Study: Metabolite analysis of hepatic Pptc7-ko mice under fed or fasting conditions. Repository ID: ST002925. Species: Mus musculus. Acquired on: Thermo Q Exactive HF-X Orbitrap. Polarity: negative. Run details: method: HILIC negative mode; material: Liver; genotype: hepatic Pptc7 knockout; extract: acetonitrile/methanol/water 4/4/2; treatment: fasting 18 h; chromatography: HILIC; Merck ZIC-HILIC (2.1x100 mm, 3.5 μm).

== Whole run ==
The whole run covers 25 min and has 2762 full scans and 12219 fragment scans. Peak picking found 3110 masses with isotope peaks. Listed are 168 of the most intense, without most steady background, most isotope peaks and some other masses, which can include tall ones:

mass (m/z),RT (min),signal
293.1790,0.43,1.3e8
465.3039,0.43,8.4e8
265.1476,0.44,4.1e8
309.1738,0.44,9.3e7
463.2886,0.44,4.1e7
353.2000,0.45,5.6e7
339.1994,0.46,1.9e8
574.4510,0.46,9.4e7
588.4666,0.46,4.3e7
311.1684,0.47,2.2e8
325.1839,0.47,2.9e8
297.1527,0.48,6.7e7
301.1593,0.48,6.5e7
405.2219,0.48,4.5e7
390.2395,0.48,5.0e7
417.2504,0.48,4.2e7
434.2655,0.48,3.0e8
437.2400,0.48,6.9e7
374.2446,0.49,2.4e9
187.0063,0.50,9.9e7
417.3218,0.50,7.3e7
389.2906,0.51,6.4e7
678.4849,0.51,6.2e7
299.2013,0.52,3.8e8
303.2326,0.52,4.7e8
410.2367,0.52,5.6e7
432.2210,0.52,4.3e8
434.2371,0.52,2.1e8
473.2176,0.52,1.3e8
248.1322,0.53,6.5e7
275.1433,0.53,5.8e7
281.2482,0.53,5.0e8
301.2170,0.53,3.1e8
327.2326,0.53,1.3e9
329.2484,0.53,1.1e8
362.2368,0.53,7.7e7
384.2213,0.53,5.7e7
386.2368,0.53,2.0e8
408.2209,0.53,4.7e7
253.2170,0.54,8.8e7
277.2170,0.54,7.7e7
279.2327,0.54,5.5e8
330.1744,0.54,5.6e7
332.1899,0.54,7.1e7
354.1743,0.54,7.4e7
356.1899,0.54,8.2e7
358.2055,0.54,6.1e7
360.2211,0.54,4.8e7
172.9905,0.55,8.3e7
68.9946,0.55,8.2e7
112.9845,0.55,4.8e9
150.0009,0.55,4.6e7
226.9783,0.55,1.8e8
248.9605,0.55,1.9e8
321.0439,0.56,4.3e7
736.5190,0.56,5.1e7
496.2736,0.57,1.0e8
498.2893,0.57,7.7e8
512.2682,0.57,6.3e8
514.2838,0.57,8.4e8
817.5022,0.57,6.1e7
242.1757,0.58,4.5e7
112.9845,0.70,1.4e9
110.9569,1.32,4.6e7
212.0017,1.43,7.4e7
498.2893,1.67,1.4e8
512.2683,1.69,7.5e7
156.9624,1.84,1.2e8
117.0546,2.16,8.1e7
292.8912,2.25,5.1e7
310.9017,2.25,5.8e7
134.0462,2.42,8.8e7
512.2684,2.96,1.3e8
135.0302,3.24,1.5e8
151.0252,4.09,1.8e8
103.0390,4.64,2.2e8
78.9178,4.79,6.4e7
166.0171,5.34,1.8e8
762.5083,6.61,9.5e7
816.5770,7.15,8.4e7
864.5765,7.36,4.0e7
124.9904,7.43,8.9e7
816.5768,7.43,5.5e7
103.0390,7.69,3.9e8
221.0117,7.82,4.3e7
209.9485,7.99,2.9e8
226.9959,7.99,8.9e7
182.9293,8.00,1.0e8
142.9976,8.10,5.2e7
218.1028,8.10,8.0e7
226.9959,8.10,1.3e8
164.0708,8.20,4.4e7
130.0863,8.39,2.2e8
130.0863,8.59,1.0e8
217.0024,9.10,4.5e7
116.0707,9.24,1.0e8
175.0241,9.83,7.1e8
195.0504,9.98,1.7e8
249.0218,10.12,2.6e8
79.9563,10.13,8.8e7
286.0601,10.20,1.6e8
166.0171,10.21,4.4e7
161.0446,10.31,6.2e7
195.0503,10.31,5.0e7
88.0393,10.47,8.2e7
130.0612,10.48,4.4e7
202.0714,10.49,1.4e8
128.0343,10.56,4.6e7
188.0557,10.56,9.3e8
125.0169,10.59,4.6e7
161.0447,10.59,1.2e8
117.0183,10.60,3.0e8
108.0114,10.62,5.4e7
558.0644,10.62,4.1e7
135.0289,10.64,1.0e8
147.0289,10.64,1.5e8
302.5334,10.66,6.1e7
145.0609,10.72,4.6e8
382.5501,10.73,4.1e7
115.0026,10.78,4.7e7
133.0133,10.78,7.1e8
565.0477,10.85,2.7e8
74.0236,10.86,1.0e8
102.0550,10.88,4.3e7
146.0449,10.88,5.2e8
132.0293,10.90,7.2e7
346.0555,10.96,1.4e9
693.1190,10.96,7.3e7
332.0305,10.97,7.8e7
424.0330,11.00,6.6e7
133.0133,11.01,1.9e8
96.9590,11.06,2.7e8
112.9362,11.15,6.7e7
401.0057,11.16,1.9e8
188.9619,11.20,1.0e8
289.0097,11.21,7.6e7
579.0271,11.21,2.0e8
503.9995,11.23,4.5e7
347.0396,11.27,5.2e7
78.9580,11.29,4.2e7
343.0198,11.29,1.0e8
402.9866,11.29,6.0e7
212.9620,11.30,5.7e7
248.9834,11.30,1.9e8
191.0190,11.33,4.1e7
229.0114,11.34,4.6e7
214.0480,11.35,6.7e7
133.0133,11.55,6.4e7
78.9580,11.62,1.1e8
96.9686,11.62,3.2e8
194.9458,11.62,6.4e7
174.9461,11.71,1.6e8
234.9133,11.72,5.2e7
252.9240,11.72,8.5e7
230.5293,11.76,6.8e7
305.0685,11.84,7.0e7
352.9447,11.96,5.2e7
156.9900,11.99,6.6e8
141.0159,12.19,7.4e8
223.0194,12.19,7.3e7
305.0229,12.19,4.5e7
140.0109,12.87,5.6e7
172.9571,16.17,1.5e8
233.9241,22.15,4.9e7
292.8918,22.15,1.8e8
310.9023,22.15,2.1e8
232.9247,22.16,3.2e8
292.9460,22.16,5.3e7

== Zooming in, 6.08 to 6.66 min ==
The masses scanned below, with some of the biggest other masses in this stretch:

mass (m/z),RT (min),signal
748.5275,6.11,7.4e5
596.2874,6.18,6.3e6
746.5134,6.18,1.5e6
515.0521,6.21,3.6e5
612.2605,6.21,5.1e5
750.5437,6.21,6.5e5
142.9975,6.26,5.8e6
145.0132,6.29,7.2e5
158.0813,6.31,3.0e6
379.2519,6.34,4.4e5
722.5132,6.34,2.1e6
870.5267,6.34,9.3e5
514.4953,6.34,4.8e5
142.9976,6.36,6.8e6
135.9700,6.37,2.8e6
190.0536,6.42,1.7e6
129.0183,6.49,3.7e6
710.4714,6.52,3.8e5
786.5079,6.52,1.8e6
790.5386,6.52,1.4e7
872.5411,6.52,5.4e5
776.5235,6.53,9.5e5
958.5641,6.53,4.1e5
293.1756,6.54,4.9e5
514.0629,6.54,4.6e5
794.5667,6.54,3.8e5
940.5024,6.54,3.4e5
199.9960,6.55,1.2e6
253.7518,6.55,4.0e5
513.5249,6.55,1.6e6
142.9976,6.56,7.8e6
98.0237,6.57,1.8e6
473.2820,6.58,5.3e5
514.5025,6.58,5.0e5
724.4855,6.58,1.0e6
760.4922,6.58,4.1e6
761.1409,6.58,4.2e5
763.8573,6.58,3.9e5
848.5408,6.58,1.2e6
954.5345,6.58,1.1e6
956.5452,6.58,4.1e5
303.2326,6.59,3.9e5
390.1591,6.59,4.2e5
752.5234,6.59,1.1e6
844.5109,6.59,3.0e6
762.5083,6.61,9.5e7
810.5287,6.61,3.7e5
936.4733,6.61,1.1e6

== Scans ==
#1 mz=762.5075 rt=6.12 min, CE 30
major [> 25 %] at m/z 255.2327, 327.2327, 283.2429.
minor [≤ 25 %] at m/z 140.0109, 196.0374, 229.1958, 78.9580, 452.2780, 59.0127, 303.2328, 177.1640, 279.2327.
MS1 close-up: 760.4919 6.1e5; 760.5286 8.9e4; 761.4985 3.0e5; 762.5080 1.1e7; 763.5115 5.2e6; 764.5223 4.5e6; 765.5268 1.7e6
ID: Fragments are those of a phosphatidylethanolamine. Mass fits PE 16:0_22:6, C43H74NO8P, as [M-H]-.
Annotated peaks:
m/z 59.0127 C2H3O2-
m/z 78.9580 O3P-
m/z 140.0109 C2H7NO4P-
m/z 196.0374 C5H11NO5P-
m/z 229.1958 C17H25-
m/z 452.2780 C28H38NO4-

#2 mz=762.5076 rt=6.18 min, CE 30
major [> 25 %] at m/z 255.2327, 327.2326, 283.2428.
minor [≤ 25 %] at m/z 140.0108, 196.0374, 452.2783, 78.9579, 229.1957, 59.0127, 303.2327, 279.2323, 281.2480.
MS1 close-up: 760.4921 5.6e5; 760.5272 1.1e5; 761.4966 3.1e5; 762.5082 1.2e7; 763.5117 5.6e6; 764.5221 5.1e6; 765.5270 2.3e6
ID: Lipid: PE 16:0_22:6 (C43H74NO8P, [M-H]-).
Annotated peaks:
m/z 59.0127 C2H3O2-
m/z 78.9579 O3P-
m/z 140.0108 C2H7NO4P-
m/z 196.0374 C5H11NO5P-
m/z 229.1957 C17H25-
m/z 452.2783 C28H38NO4-

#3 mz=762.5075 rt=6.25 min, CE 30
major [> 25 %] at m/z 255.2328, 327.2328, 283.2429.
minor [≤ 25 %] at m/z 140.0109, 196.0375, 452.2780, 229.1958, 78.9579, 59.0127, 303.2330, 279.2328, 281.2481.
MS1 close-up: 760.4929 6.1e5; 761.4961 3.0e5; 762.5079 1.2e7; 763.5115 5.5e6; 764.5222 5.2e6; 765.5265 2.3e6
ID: Lipid: PE 16:0_22:6 (C43H74NO8P, [M-H]-).
Annotated peaks:
m/z 59.0127 C2H3O2-
m/z 78.9579 O3P-
m/z 140.0109 C2H7NO4P-
m/z 196.0375 C5H11NO5P-
m/z 229.1958 C17H25-
m/z 452.2780 C28H38NO4-

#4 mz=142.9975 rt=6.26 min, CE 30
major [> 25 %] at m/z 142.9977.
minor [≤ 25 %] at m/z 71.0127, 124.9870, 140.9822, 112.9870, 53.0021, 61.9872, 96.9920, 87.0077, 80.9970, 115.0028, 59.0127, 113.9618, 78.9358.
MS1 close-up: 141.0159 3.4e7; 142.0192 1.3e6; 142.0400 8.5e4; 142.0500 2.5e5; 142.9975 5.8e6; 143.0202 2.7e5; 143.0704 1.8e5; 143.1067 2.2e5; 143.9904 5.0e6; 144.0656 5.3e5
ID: Composition C5H3O5-; not identified further. Confidence 1.00.
Annotated peaks:
m/z 53.0021 C3HO- loss of C2H2O4
m/z 59.0127 C2H3O2- loss of C3O3
m/z 71.0127 C3H3O2- loss of C2O3
m/z 80.9970 C4HO2- loss of CH2O3
m/z 87.0077 C3H3O3- loss of C2O2
m/z 96.9920 C4HO3- loss of CH2O2
m/z 112.9870 C4HO4- loss of CH2O
m/z 115.0028 C4H3O4- loss of CO
m/z 142.9977 C5H3O5- precursor

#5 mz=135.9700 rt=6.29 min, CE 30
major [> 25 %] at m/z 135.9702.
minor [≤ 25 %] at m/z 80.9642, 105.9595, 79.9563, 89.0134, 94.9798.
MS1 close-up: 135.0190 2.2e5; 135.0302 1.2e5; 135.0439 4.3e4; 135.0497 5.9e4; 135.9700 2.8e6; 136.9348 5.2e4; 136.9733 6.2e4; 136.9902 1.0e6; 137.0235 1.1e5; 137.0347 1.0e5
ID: Ion C2H2NO4S-, likely [M-H]- of C2H3NO4S; structure open. Confidence 0.99.
Chance of each structure for C2H3NO4S [M-H]-:
isocyanatomethanesulfonic acid, O=C=NCS(=O)(=O)O (19%)
O=C1COS(=O)(=O)N1 (in silico) (5%)
not listed (76%)
Annotated peaks:
m/z 80.9642 HO3S- loss of C2HNO
m/z 105.9595 CNO3S- loss of CH2O
m/z 135.9702 C2H2NO4S- precursor

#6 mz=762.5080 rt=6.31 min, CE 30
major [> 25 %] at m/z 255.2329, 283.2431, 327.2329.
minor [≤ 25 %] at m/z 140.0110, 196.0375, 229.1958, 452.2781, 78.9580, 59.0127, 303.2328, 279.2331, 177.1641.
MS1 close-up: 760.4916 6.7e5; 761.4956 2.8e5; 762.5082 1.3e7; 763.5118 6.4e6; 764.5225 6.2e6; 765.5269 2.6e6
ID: Lipid: PE 16:0_22:6 (C43H74NO8P, [M-H]-).
Annotated peaks:
m/z 59.0127 C2H3O2-
m/z 78.9580 O3P-
m/z 140.0110 C2H7NO4P-
m/z 196.0375 C5H11NO5P-
m/z 229.1958 C17H25-
m/z 452.2781 C28H38NO4-

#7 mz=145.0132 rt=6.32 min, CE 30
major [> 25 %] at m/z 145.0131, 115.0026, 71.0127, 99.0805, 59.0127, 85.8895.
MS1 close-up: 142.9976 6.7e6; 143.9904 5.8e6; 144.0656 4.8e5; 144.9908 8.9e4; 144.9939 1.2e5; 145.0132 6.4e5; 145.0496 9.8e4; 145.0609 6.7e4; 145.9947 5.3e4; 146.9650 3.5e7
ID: Composition C5H5O5-; not identified further. Confidence 0.91.
Annotated peaks:
m/z 59.0127 C2H3O2- loss of C3H2O3
m/z 71.0127 C3H3O2- loss of C2H2O3
m/z 115.0026 C4H3O4- loss of CH2O
m/z 145.0131 C5H5O5- precursor

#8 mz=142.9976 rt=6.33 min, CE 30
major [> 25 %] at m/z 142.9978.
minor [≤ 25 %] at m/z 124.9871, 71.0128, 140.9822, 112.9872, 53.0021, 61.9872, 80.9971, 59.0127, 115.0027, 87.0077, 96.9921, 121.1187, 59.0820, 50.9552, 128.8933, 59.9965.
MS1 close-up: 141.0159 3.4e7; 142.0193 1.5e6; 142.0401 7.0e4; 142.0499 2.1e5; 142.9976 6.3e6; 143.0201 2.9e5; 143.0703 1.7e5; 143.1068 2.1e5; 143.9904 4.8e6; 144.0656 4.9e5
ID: Composition C5H3O5-; not identified further. Confidence 1.00.
Annotated peaks:
m/z 53.0021 C3HO- loss of C2H2O4
m/z 59.0127 C2H3O2- loss of C3O3
m/z 71.0128 C3H3O2- loss of C2O3
m/z 80.9971 C4HO2- loss of CH2O3
m/z 87.0077 C3H3O3- loss of C2O2
m/z 96.9921 C4HO3- loss of CH2O2
m/z 112.9872 C4HO4- loss of CH2O
m/z 115.0027 C4H3O4- loss of CO
m/z 142.9978 C5H3O5- precursor

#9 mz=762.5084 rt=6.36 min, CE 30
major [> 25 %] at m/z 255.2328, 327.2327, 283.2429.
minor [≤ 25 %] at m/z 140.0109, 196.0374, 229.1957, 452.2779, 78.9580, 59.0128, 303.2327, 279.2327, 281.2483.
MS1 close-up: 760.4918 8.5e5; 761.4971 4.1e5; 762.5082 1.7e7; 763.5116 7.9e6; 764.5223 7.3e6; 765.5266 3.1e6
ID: The fragments point to phosphatidylethanolamine: PE 16:0_22:6, C43H74NO8P, [M-H]-. Chain lengths come from the fragments; sn-positions and double-bond positions are open.
Annotated peaks:
m/z 59.0128 C2H3O2-
m/z 78.9580 O3P-
m/z 140.0109 C2H7NO4P-
m/z 196.0374 C5H11NO5P-
m/z 229.1957 C17H25-
m/z 452.2779 C28H38NO4-

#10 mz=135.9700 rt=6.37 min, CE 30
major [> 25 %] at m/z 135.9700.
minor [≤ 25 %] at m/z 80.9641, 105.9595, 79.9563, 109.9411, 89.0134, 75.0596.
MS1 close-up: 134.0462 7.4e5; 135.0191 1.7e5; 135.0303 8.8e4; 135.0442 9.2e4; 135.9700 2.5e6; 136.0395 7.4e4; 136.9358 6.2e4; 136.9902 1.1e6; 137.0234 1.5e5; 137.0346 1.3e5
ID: Ion C2H2NO4S-, likely [M-H]- of C2H3NO4S; structure open. Confidence 0.99.
Chance of each structure for C2H3NO4S [M-H]-:
isocyanatomethanesulfonic acid, O=C=NCS(=O)(=O)O (19%)
O=C1COS(=O)(=O)N1 (in silico) (5%)
not listed (76%)
Annotated peaks:
m/z 80.9641 HO3S- loss of C2HNO
m/z 105.9595 CNO3S- loss of CH2O
m/z 135.9700 C2H2NO4S- precursor

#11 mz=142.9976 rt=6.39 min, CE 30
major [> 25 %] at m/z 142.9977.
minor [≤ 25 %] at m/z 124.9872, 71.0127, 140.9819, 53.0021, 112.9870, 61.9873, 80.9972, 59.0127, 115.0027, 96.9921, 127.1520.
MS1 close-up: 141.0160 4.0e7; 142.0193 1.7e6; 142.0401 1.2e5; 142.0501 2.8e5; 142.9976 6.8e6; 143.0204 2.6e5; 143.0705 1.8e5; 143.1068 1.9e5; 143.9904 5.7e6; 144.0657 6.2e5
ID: Composition C5H3O5-; not identified further. Confidence 1.00.
Annotated peaks:
m/z 53.0021 C3HO- loss of C2H2O4
m/z 59.0127 C2H3O2- loss of C3O3
m/z 71.0127 C3H3O2- loss of C2O3
m/z 80.9972 C4HO2- loss of CH2O3
m/z 96.9921 C4HO3- loss of CH2O2
m/z 112.9870 C4HO4- loss of CH2O
m/z 115.0027 C4H3O4- loss of CO
m/z 142.9977 C5H3O5- precursor

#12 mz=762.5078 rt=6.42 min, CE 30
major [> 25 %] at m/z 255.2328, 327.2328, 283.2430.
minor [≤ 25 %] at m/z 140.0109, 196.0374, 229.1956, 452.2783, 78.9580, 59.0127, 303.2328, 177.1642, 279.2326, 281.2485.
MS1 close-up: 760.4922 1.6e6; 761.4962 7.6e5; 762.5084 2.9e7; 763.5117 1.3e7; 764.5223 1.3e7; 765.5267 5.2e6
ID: [M-H]- of PE 16:0_22:6, C43H74NO8P (rule-based lipid annotation). Chain lengths come from the fragments; sn-positions and double-bond positions are open.
Annotated peaks:
m/z 59.0127 C2H3O2-
m/z 78.9580 O3P-
m/z 140.0109 C2H7NO4P-
m/z 196.0374 C5H11NO5P-
m/z 229.1956 C17H25-
m/z 452.2783 C28H38NO4-

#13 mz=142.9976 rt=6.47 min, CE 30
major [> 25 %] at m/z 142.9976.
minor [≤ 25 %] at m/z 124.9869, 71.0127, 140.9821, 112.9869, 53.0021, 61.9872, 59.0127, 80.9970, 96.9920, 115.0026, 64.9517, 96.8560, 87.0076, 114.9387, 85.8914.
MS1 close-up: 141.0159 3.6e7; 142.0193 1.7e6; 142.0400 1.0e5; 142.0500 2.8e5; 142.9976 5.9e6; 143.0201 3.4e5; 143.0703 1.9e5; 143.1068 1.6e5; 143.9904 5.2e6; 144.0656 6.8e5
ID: Composition C5H3O5-; not identified further. Confidence 1.00.
Annotated peaks:
m/z 53.0021 C3HO- loss of C2H2O4
m/z 59.0127 C2H3O2- loss of C3O3
m/z 71.0127 C3H3O2- loss of C2O3
m/z 80.9970 C4HO2- loss of CH2O3
m/z 87.0076 C3H3O3- loss of C2O2
m/z 96.9920 C4HO3- loss of CH2O2
m/z 112.9869 C4HO4- loss of CH2O
m/z 115.0026 C4H3O4- loss of CO
m/z 142.9976 C5H3O5- precursor

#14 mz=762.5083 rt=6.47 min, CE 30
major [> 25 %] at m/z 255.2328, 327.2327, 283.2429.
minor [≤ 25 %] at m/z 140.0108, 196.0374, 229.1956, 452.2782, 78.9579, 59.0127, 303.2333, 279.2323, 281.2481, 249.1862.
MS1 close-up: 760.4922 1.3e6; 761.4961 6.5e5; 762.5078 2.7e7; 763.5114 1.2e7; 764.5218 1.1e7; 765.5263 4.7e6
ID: [M-H]- of PE 16:0_22:6, C43H74NO8P (rule-based lipid annotation).
Annotated peaks:
m/z 59.0127 C2H3O2-
m/z 78.9579 O3P-
m/z 140.0108 C2H7NO4P-
m/z 196.0374 C5H11NO5P-
m/z 229.1956 C17H25-
m/z 452.2782 C28H38NO4-

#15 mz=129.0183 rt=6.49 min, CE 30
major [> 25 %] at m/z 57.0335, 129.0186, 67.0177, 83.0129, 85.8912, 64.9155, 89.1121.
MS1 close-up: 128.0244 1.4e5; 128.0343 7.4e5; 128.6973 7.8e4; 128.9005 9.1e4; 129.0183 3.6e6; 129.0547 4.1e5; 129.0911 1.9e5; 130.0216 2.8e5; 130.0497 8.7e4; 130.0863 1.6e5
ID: Composition C5H5O4-; not identified further. Confidence 1.00.
Annotated peaks:
m/z 57.0335 C3H5O- loss of C2O3
m/z 67.0177 C4H3O- loss of CH2O3
m/z 83.0129 C4H3O2- loss of CH2O2
m/z 129.0186 C5H5O4- precursor

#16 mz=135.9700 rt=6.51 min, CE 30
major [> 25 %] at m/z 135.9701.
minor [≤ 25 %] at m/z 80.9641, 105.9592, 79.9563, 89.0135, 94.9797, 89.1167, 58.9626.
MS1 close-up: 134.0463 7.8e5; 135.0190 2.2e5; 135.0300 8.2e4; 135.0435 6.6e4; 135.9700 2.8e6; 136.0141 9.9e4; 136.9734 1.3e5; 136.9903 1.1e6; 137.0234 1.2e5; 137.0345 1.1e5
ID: Ion C2H2NO4S-, likely [M-H]- of C2H3NO4S; structure open. Confidence 0.99.
Chance of each structure for C2H3NO4S [M-H]-:
isocyanatomethanesulfonic acid, O=C=NCS(=O)(=O)O (19%)
O=C1COS(=O)(=O)N1 (in silico) (5%)
not listed (76%)
Annotated peaks:
m/z 80.9641 HO3S- loss of C2HNO
m/z 105.9592 CNO3S- loss of CH2O
m/z 135.9701 C2H2NO4S- precursor

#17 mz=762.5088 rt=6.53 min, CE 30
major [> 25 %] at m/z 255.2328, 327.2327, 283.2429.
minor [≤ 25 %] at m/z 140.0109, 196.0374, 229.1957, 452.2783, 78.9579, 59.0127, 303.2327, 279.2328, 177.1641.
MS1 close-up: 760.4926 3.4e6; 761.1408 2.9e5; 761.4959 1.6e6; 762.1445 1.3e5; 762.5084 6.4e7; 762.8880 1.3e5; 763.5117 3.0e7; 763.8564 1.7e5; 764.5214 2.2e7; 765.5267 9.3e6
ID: Level 3: PE 16:0_22:6 | C43H74NO8P | [M-H]-.
Annotated peaks:
m/z 59.0127 C2H3O2-
m/z 78.9579 O3P-
m/z 140.0109 C2H7NO4P-
m/z 196.0374 C5H11NO5P-
m/z 229.1957 C17H25-
m/z 452.2783 C28H38NO4-

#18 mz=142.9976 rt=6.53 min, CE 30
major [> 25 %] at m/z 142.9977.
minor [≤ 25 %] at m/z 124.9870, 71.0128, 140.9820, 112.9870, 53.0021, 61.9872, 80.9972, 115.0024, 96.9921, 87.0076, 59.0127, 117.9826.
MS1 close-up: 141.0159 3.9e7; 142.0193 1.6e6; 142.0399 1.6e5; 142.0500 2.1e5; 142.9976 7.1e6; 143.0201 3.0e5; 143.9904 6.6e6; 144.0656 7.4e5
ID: Composition C5H3O5-; not identified further. Confidence 1.00.
Annotated peaks:
m/z 53.0021 C3HO- loss of C2H2O4
m/z 59.0127 C2H3O2- loss of C3O3
m/z 71.0128 C3H3O2- loss of C2O3
m/z 80.9972 C4HO2- loss of CH2O3
m/z 87.0076 C3H3O3- loss of C2O2
m/z 96.9921 C4HO3- loss of CH2O2
m/z 112.9870 C4HO4- loss of CH2O
m/z 115.0024 C4H3O4- loss of CO
m/z 142.9977 C5H3O5- precursor

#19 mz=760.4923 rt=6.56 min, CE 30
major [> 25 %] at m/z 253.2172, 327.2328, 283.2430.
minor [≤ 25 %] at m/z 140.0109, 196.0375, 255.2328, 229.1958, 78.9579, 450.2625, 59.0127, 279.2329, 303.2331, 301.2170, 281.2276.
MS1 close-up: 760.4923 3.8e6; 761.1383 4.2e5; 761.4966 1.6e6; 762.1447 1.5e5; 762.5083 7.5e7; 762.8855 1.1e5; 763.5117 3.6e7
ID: phosphatidylethanolamine; PE 16:1_22:6; C43H72NO8P; [M-H]-.
Annotated peaks:
m/z 59.0127 C2H3O2-
m/z 78.9579 O3P-
m/z 140.0109 C2H7NO4P-
m/z 196.0375 C5H11NO5P-
m/z 229.1958 C17H25-
m/z 450.2625 C28H36NO4-

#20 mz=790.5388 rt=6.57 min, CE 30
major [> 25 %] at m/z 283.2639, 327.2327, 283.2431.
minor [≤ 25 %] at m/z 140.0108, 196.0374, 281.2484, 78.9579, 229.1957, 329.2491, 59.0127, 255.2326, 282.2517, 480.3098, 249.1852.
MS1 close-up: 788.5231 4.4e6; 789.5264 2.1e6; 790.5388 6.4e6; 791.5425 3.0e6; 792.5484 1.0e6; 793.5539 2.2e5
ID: phosphatidylethanolamine; PE 18:0_22:6; C45H78NO8P; [M-H]-. Double-bond positions are not determined.
Annotated peaks:
m/z 59.0127 C2H3O2-
m/z 78.9579 O3P-
m/z 140.0108 C2H7NO4P-
m/z 196.0374 C5H11NO5P-
m/z 229.1957 C17H25-
m/z 255.2326 C16H31O2-
m/z 283.2639 C18H35O2-
m/z 480.3098 C30H42NO4-

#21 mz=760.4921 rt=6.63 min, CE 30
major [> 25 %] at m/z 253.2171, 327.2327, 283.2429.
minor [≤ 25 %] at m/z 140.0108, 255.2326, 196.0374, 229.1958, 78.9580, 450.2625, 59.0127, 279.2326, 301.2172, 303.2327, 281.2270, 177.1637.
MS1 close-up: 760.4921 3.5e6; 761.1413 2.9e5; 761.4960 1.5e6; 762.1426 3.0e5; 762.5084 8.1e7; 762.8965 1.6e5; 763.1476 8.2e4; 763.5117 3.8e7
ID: Lipid: PE 16:1_22:6 (C43H72NO8P, [M-H]-).
Annotated peaks:
m/z 59.0127 C2H3O2-
m/z 78.9580 O3P-
m/z 140.0108 C2H7NO4P-
m/z 196.0374 C5H11NO5P-
m/z 229.1958 C17H25-
m/z 255.2326 C16H31O2-
m/z 450.2625 C28H36NO4-

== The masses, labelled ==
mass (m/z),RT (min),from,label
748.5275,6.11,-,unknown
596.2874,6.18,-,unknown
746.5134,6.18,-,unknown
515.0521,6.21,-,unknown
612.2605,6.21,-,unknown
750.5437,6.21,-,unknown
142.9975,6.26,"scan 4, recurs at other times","C5H3O5- (perhaps background, or a peak's tail)"
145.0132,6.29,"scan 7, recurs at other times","C5H5O5- (perhaps background, or a peak's tail)"
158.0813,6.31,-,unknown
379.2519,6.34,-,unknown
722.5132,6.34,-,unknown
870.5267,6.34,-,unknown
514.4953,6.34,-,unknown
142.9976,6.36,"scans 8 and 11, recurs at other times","C5H3O5- (perhaps background, or a peak's tail)"
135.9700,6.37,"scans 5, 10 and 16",probably C2H3NO4S [M-H]-
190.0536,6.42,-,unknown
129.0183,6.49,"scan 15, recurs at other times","C5H5O4- (perhaps background, or a peak's tail)"
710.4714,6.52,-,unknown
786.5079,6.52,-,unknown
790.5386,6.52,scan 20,"PE 18:0_22:6, C45H78NO8P [M-H]-"
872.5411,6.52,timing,probably [M-H+CH3COONa]- of the molecule that gives 790.5386 (PE 18:0_22:6)
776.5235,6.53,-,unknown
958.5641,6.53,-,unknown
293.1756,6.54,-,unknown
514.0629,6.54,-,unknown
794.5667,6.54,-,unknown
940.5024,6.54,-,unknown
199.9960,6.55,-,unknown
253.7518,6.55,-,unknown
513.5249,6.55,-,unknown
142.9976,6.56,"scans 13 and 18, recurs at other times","C5H3O5- (perhaps background, or a peak's tail)"
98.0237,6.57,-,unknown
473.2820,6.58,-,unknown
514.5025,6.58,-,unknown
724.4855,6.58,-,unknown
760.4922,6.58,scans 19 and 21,"PE 16:1_22:6, C43H72NO8P [M-H]-"
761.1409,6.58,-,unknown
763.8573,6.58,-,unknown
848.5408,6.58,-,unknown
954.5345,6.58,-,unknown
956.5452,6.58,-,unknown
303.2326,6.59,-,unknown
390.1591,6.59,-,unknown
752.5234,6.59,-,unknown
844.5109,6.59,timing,probably [M-H+CH3COONa]- of the molecule that gives 762.5083 (PE 16:0_22:6)
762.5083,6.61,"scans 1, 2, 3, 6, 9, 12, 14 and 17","PE 16:0_22:6, C43H74NO8P [M-H]-"
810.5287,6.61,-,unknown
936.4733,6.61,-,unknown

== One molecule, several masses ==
- At 6.52 min, 2 masses probably come from one molecule, PE 18:0_22:6 (C45H78NO8P): 790.5386 [M-H]- and 872.5411 [M-H+CH3COONa]-.
- At 6.61 min, 2 masses probably come from one molecule, PE 16:0_22:6 (C43H74NO8P): 762.5083 [M-H]- and 844.5109 [M-H+CH3COONa]-.